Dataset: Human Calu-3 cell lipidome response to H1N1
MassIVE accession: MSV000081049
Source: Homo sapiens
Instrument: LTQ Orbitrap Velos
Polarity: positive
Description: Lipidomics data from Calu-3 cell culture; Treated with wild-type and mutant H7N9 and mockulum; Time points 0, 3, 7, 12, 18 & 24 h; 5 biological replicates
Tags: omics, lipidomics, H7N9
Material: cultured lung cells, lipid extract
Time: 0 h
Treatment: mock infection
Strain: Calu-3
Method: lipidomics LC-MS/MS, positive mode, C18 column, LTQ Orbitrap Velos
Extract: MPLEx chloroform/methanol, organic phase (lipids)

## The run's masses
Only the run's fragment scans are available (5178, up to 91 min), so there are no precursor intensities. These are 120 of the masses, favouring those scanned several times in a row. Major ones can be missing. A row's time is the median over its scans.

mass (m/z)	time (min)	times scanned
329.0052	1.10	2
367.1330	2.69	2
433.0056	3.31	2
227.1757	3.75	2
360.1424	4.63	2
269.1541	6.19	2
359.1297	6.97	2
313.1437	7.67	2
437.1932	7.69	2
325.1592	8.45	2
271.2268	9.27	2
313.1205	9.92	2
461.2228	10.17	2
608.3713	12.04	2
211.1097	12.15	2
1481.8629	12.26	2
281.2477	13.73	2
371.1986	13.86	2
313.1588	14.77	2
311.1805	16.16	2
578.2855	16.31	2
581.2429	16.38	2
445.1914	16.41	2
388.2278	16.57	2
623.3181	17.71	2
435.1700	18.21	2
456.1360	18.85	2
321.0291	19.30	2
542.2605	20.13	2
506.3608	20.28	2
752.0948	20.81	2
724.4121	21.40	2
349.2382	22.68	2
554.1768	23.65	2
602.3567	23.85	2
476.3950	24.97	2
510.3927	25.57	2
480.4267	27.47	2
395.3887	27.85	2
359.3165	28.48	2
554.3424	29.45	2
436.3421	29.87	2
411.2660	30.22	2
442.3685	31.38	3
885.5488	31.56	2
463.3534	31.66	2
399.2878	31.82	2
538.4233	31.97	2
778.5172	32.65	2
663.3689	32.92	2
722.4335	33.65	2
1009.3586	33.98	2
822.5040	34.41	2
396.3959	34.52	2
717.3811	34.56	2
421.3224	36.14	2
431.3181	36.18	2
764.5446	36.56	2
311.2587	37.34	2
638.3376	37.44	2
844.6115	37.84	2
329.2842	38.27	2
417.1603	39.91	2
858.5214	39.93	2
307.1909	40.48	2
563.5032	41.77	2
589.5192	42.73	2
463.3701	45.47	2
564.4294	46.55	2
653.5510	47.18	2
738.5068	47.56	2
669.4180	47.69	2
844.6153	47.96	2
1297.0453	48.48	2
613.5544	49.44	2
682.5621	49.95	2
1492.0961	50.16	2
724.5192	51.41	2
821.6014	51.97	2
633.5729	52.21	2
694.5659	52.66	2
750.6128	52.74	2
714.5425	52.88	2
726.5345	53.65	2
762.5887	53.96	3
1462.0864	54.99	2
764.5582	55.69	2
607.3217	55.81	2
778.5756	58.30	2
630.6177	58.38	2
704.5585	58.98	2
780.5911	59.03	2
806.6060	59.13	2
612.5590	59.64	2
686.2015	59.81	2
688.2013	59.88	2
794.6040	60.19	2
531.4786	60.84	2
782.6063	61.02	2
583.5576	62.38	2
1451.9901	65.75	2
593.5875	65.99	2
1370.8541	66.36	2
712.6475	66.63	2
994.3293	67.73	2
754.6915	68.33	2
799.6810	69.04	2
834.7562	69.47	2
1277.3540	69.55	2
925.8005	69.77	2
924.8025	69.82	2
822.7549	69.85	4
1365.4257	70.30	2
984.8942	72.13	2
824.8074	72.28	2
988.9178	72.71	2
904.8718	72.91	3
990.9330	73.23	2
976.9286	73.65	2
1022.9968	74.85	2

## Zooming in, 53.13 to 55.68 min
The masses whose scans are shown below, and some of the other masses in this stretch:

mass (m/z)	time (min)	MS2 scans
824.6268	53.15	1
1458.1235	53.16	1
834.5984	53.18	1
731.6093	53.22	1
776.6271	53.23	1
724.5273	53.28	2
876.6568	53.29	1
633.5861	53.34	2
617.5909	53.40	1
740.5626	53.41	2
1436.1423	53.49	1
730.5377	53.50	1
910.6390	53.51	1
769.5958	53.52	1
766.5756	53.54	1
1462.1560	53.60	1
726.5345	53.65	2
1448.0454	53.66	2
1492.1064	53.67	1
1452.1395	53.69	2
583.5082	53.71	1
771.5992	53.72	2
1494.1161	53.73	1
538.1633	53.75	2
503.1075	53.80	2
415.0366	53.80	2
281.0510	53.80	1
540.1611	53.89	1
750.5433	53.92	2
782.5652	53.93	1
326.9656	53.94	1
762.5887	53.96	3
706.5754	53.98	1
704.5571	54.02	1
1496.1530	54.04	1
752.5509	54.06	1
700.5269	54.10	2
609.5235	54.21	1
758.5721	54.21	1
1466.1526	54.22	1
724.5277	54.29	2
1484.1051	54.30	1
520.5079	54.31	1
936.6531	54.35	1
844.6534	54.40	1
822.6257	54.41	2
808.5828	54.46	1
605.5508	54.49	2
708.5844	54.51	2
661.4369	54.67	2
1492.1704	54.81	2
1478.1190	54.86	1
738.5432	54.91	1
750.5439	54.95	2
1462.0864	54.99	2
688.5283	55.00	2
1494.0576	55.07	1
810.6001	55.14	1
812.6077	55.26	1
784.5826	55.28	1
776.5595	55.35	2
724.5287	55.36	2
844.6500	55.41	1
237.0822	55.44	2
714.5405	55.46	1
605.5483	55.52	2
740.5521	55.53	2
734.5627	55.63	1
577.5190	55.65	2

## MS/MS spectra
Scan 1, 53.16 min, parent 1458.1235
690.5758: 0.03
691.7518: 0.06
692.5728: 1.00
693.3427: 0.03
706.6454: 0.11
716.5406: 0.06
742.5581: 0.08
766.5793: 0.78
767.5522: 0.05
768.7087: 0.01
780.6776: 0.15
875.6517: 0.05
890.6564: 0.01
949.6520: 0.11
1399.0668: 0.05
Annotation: Best ion formula, uncertain: C80H160N2NaO14P2+. Another ion of the same compound would help confirm this. Some main peaks are unassigned, so the spectrum may be mixed.

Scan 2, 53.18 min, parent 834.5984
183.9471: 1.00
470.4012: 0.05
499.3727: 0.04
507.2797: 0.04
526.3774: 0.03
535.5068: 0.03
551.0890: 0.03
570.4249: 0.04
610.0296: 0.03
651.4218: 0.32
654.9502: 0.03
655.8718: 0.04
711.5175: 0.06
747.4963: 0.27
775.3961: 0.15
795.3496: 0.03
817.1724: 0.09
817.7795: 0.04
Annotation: Best ion formula, uncertain: C48H85NO8P+. This scan alone may not settle the call.

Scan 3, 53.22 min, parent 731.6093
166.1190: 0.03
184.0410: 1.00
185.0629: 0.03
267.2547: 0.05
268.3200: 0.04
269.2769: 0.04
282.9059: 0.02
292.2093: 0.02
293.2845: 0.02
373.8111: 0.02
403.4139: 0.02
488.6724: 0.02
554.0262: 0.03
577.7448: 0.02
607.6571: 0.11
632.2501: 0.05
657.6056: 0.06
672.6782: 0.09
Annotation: Best ion formula, uncertain: C41H84N2O6P+. This scan alone may not settle the call.

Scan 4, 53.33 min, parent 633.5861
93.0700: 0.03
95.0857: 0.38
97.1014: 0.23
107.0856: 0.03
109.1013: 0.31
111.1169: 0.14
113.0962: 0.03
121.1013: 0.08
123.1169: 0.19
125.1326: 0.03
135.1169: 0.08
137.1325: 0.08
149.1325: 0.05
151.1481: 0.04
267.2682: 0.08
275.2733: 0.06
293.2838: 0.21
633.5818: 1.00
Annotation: Best ion formula, uncertain: C41H77O4+. Confidence 0.81.
Assigned peaks:
633.5818 C41H77O4+ (precursor)
293.2838 C20H37O+
275.2733 C20H35+
267.2682 C18H35O+
151.1481 C11H19+
149.1325 C11H17+
137.1325 C10H17+
135.1169 C10H15+
125.1326 C9H17+
123.1169 C9H15+
121.1013 C9H13+
113.0962 C7H13O+
111.1169 C8H15+
109.1013 C8H13+
107.0856 C8H11+
97.1014 C7H13+
95.0857 C7H11+
93.0700 C7H9+

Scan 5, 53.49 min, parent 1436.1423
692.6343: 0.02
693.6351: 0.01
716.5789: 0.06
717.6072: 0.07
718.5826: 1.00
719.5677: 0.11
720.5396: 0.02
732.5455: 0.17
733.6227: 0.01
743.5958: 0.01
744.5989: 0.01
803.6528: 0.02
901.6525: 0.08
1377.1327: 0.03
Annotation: Best ion formula, uncertain: C80H161N2O14P2+. Another ion of the same compound would help confirm this. Some main peaks are unassigned, so the spectrum may be mixed.

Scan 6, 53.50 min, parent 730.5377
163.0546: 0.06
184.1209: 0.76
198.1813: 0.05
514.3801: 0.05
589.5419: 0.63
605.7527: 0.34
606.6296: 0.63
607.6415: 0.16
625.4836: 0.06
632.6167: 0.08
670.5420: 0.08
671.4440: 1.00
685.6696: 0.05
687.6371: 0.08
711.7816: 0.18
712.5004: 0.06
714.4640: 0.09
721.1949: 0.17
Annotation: Best ion formula, uncertain: C40H77NO8P+. Some main peaks are unassigned, so the spectrum may be mixed.

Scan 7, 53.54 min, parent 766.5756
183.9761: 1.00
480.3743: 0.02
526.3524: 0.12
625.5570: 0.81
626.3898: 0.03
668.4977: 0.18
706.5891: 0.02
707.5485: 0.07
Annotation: Best ion formula, uncertain: C44H81NO7P+. Confidence 0.86.
Assigned peaks:
625.5570 C42H73O3+ (C2H8NO4P lost)

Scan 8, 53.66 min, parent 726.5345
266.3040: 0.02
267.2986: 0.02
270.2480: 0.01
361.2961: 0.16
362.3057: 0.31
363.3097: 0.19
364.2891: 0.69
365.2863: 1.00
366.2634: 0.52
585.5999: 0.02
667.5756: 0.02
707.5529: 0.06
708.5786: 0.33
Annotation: Formula candidates: C41H76NO7S+, score 0.10. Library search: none.

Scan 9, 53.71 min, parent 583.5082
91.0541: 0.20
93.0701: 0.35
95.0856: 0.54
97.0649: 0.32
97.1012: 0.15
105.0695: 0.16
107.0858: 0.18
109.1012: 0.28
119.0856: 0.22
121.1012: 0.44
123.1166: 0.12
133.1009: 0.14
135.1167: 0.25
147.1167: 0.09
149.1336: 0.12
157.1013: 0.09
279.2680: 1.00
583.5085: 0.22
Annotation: Best ion formula, uncertain: C39H67O3+. Confidence 0.51.
Assigned peaks:
583.5085 C39H67O3+ (precursor)
279.2680 C19H35O+
157.1013 C12H13+
147.1167 C11H15+
135.1167 C10H15+
133.1009 C10H13+
123.1166 C9H15+
121.1012 C9H13+
119.0856 C9H11+
109.1012 C8H13+
107.0858 C8H11+
105.0695 C8H9+
97.1012 C7H13+
97.0649 C6H9O+
95.0856 C7H11+
93.0701 C7H9+
91.0541 C7H7+

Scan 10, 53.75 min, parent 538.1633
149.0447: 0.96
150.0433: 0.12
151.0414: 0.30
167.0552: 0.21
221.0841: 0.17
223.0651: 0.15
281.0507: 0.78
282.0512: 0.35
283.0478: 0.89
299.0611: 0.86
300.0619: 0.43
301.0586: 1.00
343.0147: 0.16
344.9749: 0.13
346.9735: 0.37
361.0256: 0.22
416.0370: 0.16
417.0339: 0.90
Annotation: By mass alone: 149.0447 C5H9O5+. Formula: undetermined. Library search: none.

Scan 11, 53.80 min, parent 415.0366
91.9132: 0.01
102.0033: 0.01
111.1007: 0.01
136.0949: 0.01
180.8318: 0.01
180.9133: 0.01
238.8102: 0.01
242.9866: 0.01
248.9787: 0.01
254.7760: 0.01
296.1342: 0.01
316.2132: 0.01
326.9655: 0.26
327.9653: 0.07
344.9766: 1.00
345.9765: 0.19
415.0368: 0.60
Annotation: Reads as inorganic or metal-containing ion. Confidence 0.80.

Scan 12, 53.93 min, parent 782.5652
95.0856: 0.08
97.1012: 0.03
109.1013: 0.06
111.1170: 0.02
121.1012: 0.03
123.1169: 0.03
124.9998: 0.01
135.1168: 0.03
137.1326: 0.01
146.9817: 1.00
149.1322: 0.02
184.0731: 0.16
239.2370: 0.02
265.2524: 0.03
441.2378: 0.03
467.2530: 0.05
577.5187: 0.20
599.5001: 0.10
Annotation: Likely the lipid PC 34:1 (C42H82NO8P, [M+Na]+). Confidence 0.89.
Assigned peaks:
599.5001 C37H68NaO4+ (C5H14NO4P lost)
467.2530 C23H41NaO6P+
146.9817 C2H5NaO4P+
109.1013 C8H13+
95.0856 C7H11+

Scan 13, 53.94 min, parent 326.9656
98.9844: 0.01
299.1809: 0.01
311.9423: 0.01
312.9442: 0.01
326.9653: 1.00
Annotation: Reads as inorganic or metal-containing ion. This scan alone may not settle the call. Confidence 0.77.

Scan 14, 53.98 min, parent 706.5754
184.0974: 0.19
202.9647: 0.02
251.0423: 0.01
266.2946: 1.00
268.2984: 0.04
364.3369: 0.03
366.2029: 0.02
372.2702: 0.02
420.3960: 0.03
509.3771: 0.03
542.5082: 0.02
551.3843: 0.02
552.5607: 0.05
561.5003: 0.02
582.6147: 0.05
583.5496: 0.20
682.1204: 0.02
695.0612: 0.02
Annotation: Best ion formula, uncertain: C39H81NO7P+. This scan alone may not settle the call.

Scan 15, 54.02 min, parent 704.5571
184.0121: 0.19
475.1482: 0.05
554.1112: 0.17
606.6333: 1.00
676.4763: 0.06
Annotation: Best ion formula, uncertain: C39H79NO7P+. This scan alone may not settle the call. Some main peaks are unassigned, so the spectrum may be mixed.

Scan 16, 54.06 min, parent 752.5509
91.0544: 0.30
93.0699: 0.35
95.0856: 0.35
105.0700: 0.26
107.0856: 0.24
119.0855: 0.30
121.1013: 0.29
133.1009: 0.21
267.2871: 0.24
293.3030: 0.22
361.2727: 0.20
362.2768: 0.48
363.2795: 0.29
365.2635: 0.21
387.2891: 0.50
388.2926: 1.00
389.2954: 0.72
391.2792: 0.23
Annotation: By mass alone: 133.1009 C10H13+, 121.1013 C9H13+, 119.0855 C9H11+, 107.0856 C8H11+, 105.0700 C8H9+, 95.0856 C7H11+, 93.0699 C7H9+, 91.0544 C7H7+. Often a marker: 91.0544 (benzyl or tropylium); isomers are possible. Formula: undetermined. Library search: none.

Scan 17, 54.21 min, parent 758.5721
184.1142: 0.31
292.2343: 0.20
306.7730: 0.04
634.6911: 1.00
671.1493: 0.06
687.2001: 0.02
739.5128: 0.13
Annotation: Best ion formula, uncertain: C42H81NO8P+. This scan alone may not settle the call. Some main peaks are unassigned, so the spectrum may be mixed.

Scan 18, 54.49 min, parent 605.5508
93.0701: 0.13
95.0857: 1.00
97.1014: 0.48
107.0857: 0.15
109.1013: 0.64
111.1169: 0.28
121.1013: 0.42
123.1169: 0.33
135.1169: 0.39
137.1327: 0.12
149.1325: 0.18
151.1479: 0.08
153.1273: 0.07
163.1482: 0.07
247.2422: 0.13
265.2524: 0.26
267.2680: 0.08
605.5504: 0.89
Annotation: Likely formula C39H74O5 ([M+H-H2O]+, ion C39H73O4+). Confidence 0.95.
Assigned peaks:
605.5504 C39H73O4+ (precursor)
267.2680 C18H35O+
265.2524 C18H33O+
247.2422 C18H31+
163.1482 C12H19+
153.1273 C10H17O+
151.1479 C11H19+
149.1325 C11H17+
137.1327 C10H17+
135.1169 C10H15+
123.1169 C9H15+
121.1013 C9H13+
111.1169 C8H15+
109.1013 C8H13+
107.0857 C8H11+
97.1014 C7H13+
95.0857 C7H11+
93.0701 C7H9+

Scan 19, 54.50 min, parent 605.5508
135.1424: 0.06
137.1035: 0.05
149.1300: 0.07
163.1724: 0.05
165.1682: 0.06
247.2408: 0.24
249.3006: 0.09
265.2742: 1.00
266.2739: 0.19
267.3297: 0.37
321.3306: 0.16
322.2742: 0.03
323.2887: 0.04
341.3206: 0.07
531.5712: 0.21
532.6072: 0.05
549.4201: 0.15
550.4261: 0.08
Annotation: Best ion formula, uncertain: C39H73O4+.

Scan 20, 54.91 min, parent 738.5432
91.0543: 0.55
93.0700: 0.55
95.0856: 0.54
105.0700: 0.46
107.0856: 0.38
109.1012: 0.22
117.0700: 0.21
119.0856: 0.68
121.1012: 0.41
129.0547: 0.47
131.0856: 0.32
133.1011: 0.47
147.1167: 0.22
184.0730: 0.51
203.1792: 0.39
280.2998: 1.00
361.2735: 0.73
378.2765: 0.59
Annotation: ether phosphatidylcholine; PC O-34:5; C42H76NO7P; [M+H]+.
Assigned peaks:
378.2765 C19H41NO4P+
361.2735 C23H37O3+
280.2998 C19H38N+
203.1792 C15H23+
184.0730 C5H15NO4P+
147.1167 C11H15+
133.1011 C10H13+
131.0856 C10H11+
129.0547 C6H9O3+
121.1012 C9H13+
119.0856 C9H11+
117.0700 C9H9+
109.1012 C8H13+
107.0856 C8H11+
105.0700 C8H9+
95.0856 C7H11+
93.0700 C7H9+
91.0543 C7H7+

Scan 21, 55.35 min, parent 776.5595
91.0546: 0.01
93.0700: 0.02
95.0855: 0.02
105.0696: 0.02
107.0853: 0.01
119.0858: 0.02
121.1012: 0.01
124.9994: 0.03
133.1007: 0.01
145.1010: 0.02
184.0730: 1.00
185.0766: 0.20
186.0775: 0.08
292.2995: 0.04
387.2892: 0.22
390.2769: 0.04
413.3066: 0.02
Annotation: The ion is C45H79NO7P+. Confidence 0.95.
Assigned peaks:
390.2769 C20H41NO4P+
387.2892 C25H39O3+
184.0730 C5H15NO4P+

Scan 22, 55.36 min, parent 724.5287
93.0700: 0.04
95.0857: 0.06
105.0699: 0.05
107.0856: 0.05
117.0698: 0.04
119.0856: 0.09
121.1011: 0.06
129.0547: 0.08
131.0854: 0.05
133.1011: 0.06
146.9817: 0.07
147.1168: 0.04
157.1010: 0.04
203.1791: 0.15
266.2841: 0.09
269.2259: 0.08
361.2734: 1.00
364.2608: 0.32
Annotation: The ion is C41H75NO7P+. Confidence 1.00.
Assigned peaks:
364.2608 C18H39NO4P+
361.2734 C23H37O3+
269.2259 C20H29+
266.2841 C18H36N+
203.1791 C15H23+
133.1011 C10H13+
131.0854 C10H11+
129.0547 C6H9O3+
121.1011 C9H13+
119.0856 C9H11+
107.0856 C8H11+
105.0699 C8H9+
95.0857 C7H11+
93.0700 C7H9+

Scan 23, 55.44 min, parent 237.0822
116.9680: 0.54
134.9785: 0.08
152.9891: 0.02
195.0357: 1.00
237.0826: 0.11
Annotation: Reads as inorganic or metal-containing ion. Confidence 0.93.

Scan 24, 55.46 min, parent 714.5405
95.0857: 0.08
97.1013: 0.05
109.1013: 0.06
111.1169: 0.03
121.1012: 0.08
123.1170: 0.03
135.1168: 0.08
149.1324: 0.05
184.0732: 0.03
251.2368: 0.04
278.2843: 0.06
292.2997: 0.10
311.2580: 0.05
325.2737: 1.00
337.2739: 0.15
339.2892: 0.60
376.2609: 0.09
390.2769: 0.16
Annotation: The ion is C40H77NO7P+. Confidence 1.00.
Assigned peaks:
390.2769 C20H41NO4P+
376.2609 C19H39NO4P+
339.2892 C21H39O3+
337.2739 C21H37O3+
325.2737 C20H37O3+
311.2580 C19H35O3+
292.2997 C20H38N+
278.2843 C19H36N+
149.1324 C11H17+
135.1168 C10H15+
121.1012 C9H13+
109.1013 C8H13+
97.1013 C7H13+
95.0857 C7H11+

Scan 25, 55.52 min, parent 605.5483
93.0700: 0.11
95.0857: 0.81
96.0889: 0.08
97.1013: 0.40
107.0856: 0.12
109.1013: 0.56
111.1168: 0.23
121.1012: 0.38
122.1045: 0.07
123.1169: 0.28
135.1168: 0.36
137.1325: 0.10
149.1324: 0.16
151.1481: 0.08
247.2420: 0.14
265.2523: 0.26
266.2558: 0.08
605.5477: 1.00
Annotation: Likely formula C39H74O5 ([M+H-H2O]+, ion C39H73O4+). Confidence 0.94.
Assigned peaks:
605.5477 C39H73O4+ (precursor)
265.2523 C18H33O+
247.2420 C18H31+
151.1481 C11H19+
149.1324 C11H17+
137.1325 C10H17+
135.1168 C10H15+
123.1169 C9H15+
121.1012 C9H13+
111.1168 C8H15+
109.1013 C8H13+
107.0856 C8H11+
97.1013 C7H13+
95.0857 C7H11+
93.0700 C7H9+

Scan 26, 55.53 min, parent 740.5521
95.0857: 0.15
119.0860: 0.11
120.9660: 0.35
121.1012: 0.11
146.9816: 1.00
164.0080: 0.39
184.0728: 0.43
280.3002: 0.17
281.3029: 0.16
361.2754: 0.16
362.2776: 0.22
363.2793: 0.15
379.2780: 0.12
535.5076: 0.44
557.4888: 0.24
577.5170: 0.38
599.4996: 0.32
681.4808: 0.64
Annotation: By mass alone: 121.1012 C9H13+, 119.0860 C9H11+, 95.0857 C7H11+. Formula: undetermined. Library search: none.

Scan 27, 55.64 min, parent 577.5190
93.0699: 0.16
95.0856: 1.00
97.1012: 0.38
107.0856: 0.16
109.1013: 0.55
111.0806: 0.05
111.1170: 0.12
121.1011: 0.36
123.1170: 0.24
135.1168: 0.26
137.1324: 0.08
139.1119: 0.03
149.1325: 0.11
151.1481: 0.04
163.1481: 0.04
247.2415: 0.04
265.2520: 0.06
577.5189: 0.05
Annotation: The ion is C37H69O4+. Confidence 1.00.
Assigned peaks:
577.5189 C37H69O4+ (precursor)
265.2520 C18H33O+
247.2415 C18H31+
149.1325 C11H17+
137.1324 C10H17+
135.1168 C10H15+
123.1170 C9H15+
121.1011 C9H13+
111.1170 C8H15+
111.0806 C7H11O+
109.1013 C8H13+
107.0856 C8H11+
97.1012 C7H13+
95.0856 C7H11+
93.0699 C7H9+

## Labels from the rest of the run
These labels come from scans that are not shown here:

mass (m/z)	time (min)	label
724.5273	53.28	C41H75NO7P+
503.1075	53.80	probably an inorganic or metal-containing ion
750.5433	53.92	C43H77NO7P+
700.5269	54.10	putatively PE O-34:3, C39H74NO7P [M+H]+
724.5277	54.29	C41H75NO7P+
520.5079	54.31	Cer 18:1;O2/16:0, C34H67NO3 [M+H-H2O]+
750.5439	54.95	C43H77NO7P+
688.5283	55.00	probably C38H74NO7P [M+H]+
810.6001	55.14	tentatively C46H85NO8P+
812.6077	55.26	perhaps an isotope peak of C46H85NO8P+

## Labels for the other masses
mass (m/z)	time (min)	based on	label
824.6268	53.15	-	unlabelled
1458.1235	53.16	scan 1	tentatively C80H160N2NaO14P2+ (the spectrum may be mixed)
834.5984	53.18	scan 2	tentatively C48H85NO8P+
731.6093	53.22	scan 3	tentatively C41H84N2O6P+
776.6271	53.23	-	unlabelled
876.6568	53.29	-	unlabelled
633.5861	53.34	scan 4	tentatively C41H77O4+
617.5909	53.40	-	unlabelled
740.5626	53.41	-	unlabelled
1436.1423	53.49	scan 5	tentatively C80H161N2O14P2+ (the spectrum may be mixed)
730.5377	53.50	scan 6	tentatively C40H77NO8P+ (the spectrum may be mixed)
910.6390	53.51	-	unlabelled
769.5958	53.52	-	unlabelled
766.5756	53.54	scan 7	tentatively C44H81NO7P+
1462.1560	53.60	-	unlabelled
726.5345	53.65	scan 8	unlabelled
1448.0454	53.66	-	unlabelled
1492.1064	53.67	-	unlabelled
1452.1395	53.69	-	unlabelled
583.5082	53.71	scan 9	tentatively C39H67O3+
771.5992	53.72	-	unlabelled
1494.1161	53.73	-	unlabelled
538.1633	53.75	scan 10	unlabelled
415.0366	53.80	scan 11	probably an inorganic or metal-containing ion
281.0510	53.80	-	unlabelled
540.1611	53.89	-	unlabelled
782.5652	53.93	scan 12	likely PC 34:1, C42H82NO8P [M+Na]+
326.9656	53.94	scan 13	probably an inorganic or metal-containing ion
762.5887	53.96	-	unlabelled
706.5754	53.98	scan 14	tentatively C39H81NO7P+
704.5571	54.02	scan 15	tentatively C39H79NO7P+ (the spectrum may be mixed)
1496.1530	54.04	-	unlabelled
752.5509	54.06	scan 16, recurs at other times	unlabelled (perhaps background, or a peak's tail)
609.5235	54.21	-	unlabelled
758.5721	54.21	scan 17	tentatively C42H81NO8P+ (the spectrum may be mixed)
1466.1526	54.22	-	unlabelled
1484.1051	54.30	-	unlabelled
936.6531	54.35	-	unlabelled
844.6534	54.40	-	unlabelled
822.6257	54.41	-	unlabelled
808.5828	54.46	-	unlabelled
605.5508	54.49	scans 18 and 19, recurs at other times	probably C39H74O5 [M+H-H2O]+ (perhaps background, or a peak's tail)
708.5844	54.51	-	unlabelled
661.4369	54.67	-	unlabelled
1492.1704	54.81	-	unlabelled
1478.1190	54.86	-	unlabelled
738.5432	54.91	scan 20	PC O-34:5, C42H76NO7P [M+H]+
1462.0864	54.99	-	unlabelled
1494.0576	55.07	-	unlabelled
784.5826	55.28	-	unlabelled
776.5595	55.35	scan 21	C45H79NO7P+
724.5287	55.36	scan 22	C41H75NO7P+
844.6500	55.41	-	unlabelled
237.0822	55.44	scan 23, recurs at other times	probably an inorganic or metal-containing ion (perhaps background, or a peak's tail)
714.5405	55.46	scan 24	C40H77NO7P+
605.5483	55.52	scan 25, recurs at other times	probably C39H74O5 [M+H-H2O]+ (perhaps background, or a peak's tail)
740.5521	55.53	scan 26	unlabelled
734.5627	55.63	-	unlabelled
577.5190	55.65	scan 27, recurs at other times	C37H69O4+ (perhaps background, or a peak's tail)